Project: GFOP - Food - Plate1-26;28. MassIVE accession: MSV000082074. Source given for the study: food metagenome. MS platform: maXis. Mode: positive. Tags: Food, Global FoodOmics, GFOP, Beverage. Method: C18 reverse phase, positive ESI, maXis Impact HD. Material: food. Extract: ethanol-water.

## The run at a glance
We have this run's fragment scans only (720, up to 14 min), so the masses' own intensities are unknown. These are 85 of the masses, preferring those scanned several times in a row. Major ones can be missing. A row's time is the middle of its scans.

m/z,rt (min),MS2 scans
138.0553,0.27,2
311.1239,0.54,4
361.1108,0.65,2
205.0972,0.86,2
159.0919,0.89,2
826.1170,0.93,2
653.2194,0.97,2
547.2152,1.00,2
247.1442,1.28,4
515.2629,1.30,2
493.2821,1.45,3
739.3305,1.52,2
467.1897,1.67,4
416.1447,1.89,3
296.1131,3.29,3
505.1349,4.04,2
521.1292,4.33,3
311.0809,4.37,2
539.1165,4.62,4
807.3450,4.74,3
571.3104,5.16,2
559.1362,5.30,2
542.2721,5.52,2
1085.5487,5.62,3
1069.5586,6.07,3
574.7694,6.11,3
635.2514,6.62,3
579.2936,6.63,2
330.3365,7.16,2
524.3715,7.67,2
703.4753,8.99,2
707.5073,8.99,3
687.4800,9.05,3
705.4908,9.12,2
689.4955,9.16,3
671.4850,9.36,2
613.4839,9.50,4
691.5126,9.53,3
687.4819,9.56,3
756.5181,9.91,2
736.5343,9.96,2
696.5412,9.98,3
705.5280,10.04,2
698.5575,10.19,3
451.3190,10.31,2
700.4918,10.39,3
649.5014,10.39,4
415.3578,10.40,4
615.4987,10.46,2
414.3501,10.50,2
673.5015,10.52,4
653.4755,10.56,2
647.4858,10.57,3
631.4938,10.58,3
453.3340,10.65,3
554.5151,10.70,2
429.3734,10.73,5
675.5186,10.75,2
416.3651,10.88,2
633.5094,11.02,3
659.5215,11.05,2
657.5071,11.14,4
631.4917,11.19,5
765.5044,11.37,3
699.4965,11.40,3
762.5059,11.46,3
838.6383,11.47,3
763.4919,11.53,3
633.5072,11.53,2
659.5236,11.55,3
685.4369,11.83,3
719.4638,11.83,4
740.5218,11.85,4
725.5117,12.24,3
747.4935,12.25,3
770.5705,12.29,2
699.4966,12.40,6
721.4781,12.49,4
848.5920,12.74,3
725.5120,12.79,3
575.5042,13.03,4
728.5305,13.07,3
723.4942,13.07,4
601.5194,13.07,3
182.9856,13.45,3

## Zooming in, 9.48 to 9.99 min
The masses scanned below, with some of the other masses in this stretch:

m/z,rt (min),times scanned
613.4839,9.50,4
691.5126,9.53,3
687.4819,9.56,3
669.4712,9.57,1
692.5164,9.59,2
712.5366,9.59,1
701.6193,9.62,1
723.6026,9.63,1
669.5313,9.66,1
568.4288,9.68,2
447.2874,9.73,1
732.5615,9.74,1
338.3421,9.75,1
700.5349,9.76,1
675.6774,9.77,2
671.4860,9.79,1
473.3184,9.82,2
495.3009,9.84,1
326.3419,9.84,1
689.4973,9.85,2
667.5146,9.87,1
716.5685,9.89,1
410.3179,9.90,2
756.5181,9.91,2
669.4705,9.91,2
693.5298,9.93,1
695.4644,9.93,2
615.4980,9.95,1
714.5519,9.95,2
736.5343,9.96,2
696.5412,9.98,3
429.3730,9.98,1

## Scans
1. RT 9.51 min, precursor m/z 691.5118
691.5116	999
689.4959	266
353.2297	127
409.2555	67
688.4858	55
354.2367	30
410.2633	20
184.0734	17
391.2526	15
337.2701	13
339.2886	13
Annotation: Tentative composition C39H72NaO8+. This scan alone may not settle the call.

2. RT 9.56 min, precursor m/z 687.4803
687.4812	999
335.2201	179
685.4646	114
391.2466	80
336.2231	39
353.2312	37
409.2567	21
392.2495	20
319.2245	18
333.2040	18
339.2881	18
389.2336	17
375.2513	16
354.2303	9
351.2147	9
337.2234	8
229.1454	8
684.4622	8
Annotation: Tentative composition C39H68NaO8+. This ion alone may not settle the call.
Annotated peaks:
- 319.2245 = C18H32NaO3+
- 333.2040 = C18H30NaO4+
- 335.2201 = C18H32NaO4+
- 339.2881 = C19H40NaO3+
- 351.2147 = C18H32NaO5+
- 353.2312 = C18H34NaO5+
- 375.2513 = C21H36NaO4+
- 389.2336 = C23H33O5+
- 391.2466 = C21H36NaO5+
- 409.2567 = C21H38NaO6+
- 687.4812 = C39H68NaO8+ precursor

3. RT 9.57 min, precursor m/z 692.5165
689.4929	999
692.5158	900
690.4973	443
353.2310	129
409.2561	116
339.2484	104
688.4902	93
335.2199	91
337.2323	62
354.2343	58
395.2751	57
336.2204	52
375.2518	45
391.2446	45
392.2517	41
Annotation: Tentative composition C39H72NaO8+. What was isolated is the M+1 isotope of that ion.

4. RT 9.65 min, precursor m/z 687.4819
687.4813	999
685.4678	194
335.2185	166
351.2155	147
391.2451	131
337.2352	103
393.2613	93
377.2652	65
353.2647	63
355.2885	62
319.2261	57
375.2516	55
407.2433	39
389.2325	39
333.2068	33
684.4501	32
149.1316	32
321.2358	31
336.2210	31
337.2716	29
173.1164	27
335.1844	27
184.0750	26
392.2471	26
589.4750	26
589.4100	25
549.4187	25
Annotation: Tentative composition C39H68NaO8+. This ion alone may not settle the call.

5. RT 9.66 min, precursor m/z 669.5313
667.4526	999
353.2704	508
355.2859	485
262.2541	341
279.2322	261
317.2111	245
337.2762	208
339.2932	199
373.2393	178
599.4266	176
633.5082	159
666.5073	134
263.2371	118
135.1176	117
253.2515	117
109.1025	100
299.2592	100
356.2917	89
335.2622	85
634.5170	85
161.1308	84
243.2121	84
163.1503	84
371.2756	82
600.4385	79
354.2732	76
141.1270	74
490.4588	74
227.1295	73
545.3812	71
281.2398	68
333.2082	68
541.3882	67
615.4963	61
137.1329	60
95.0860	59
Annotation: Tentative composition C39H73O8+. This ion alone may not settle the call.

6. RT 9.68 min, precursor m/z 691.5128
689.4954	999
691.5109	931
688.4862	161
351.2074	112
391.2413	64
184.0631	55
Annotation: Tentative composition C39H72NaO8+. This scan alone may not settle the call.

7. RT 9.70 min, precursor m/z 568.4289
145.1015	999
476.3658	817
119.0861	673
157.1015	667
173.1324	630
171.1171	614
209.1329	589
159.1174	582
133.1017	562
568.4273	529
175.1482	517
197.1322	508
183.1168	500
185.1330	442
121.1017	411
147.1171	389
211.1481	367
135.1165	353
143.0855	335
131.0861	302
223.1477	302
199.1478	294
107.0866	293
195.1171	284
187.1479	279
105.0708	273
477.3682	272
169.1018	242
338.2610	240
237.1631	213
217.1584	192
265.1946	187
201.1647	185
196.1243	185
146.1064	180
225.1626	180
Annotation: Small ions: 173.1324 C13H17+, 171.1171 C13H15+, 169.1018 C13H13+, 159.1174 C12H15+, 157.1015 C12H13+, 147.1171 C11H15+, 145.1015 C11H13+, 143.0855 C11H11+, 135.1165 C10H15+, 133.1017 C10H13+, 131.0861 C10H11+, 121.1017 C9H13+, 119.0861 C9H11+.

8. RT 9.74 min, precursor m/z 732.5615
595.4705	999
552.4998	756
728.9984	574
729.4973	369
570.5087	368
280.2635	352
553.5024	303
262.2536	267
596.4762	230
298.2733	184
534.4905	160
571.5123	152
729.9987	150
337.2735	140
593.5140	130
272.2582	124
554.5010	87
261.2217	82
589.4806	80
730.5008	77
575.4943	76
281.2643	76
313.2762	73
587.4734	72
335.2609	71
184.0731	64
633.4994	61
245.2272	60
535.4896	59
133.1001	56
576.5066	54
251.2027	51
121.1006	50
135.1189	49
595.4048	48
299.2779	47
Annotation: Ion formula C40H78NO10+; adduct and structure open.

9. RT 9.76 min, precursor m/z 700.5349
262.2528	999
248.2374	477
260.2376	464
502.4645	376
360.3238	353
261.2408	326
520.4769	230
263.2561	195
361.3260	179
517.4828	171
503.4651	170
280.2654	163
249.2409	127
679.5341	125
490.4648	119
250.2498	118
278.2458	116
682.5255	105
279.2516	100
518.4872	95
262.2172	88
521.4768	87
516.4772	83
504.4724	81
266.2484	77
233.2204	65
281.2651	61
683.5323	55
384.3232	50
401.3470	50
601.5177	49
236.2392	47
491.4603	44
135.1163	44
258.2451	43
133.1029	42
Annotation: Likely the lipid HexCer 33:2;O3 (C39H73NO9, [M+H]+).
Annotated peaks:
- 135.1163 = C10H15+
- 248.2374 = C17H30N+
- 260.2376 = C18H30N+
- 262.2172 = C17H28NO+
- 262.2528 = C18H32N+
- 266.2484 = C17H32NO+
- 502.4645 = C33H60NO2+
- 516.4772 = C34H62NO2+
- 517.4828 = C31H65O5+
- 682.5255 = C39H72NO8+

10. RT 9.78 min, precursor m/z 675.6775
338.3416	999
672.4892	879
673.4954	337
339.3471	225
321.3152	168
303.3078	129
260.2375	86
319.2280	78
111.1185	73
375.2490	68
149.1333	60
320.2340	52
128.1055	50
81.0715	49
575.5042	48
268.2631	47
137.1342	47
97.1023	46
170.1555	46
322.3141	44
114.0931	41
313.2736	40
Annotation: Tentative composition C44H87N2O2+. This ion alone may not settle the call.

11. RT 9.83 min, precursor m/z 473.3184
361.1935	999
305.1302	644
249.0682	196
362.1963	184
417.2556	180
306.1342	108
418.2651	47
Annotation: Likely formula C29H45O3P ([M+H]+, ion C29H46O3P+). Class: Benzene and substituted derivatives.
Annotated peaks:
- 249.0682 = C13H14O3P+
- 305.1302 = C17H22O3P+
- 361.1935 = C21H30O3P+
- 417.2556 = C25H38O3P+
Chance of each structure for C29H45O3P [M+H]+:
- 0.25 CC(C)(C)c1ccc(OP(C)(=O)Oc2ccc(C(C)(C)C)cc2C(C)(C)C)c(C(C)(C)C)c1
- 0.14 bis(2,4-ditert-butylphenyl) methyl phosphite, COP(Oc1ccc(C(C)(C)C)cc1C(C)(C)C)Oc1ccc(C(C)(C)C)cc1C(C)(C)C
- 0.11 Cc1cc(C(C)(C)C)c(OP(O)Oc2ccc(C(C)(C)C)cc2C(C)(C)C)c(C(C)(C)C)c1
- 0.50 not listed

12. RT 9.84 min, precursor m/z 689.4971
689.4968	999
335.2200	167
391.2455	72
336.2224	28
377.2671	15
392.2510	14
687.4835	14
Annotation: Likely formula C39H70O8 ([M+Na]+, ion C39H70NaO8+).
Annotated peaks:
- 335.2200 = C18H32NaO4+
- 377.2671 = C21H38NaO4+
- 391.2455 = C21H36NaO5+
- 689.4968 = C39H70NaO8+ precursor

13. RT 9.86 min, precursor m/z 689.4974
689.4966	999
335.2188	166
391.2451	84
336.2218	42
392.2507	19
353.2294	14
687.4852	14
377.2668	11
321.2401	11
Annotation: Likely formula C39H70O8 ([M+Na]+, ion C39H70NaO8+).
Annotated peaks:
- 321.2401 = C18H34NaO3+
- 335.2188 = C18H32NaO4+
- 353.2294 = C18H34NaO5+
- 377.2668 = C21H38NaO4+
- 391.2451 = C21H36NaO5+
- 689.4966 = C39H70NaO8+ precursor

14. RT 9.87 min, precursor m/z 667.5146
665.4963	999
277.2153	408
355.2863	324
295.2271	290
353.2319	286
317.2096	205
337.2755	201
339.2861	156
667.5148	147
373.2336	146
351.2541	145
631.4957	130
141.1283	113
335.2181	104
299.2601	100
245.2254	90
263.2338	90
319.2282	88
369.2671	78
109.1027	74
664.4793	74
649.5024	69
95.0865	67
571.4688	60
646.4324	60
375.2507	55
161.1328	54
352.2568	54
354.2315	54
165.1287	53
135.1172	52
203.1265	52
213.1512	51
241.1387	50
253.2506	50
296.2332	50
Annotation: Appears at about the same time as scan 12, and together they fit one molecule, C39H70O8, as [M+Na]+ there and [M+H]+ here. The ion is then C39H71O8+.

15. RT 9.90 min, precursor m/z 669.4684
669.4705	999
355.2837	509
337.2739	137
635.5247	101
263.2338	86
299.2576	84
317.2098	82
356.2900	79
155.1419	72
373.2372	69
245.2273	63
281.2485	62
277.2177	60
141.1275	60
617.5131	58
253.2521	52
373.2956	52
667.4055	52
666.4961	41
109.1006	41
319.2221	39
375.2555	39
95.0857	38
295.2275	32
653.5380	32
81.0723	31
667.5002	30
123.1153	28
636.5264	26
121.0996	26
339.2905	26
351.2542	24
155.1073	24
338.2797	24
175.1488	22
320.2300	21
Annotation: Small ions: 141.1275 C9H17O+, 95.0857 C7H11+.

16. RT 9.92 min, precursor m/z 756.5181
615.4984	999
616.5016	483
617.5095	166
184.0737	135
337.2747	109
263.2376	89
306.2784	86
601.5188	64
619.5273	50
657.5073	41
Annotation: Ion formula C41H75NO9P+; adduct and structure open. Class: Glycerophospholipids.
Annotated peaks:
- 184.0737 = C5H15NO4P+
- 263.2376 = C18H31O+
- 337.2747 = C21H37O3+
- 601.5188 = C39H69O4+
- 615.4984 = C39H67O5+

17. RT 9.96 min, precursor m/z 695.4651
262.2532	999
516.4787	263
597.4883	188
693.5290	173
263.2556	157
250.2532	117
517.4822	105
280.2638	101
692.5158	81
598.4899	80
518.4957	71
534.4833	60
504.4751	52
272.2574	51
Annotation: Ion formula C39H68O8P+; adduct and structure open. This scan alone may not settle the call. Much of the strong signal is not assigned to this ion.

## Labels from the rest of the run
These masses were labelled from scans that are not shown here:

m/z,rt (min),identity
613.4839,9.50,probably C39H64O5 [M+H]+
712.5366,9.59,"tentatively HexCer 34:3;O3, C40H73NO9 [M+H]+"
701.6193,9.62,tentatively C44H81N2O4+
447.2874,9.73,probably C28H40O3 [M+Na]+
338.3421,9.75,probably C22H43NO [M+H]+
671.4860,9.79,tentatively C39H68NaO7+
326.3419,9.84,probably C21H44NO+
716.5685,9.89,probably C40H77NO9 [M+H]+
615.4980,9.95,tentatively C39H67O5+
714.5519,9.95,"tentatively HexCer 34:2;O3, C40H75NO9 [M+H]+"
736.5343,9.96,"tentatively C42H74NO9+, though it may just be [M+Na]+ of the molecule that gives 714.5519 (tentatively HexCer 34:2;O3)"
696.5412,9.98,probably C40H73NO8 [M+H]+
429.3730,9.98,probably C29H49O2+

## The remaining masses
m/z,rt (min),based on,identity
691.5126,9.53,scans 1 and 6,tentatively C39H72NaO8+
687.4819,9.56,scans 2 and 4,tentatively C39H68NaO8+
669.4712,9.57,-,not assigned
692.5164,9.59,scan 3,perhaps an isotope peak of C39H72NaO8+
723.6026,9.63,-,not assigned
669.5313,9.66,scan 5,tentatively C39H73O8+
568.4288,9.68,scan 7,not assigned
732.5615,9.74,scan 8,probably C40H78NO10+
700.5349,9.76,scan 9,"likely HexCer 33:2;O3, C39H73NO9 [M+H]+"
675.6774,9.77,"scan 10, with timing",probably [2M+H]+ of the molecule that gives 338.3421 (C22H43NO)
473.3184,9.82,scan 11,probably C29H45O3P [M+H]+
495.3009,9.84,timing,probably [M+Na]+ of the molecule that gives 473.3184 (C29H45O3P)
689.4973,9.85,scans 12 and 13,probably C39H70O8 [M+Na]+
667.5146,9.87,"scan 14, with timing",probably [M+H]+ of the molecule that gives 689.4973 (C39H70O8)
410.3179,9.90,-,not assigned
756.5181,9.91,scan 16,C41H75NO9P+
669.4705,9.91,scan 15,not assigned
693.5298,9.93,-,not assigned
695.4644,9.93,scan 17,probably C39H68O8P+ (the spectrum may be mixed)

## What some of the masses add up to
- At 9.75 min, 2 masses probably come from one molecule, C22H43NO: 338.3421 [M+H]+ and 675.6774 [2M+H]+.
- At 9.82 min, 2 masses probably come from one molecule, C29H45O3P: 473.3184 [M+H]+ and 495.3009 [M+Na]+.
- At 9.85 min, 2 masses probably come from one molecule, C39H70O8: 689.4973 [M+Na]+ and 667.5146 [M+H]+.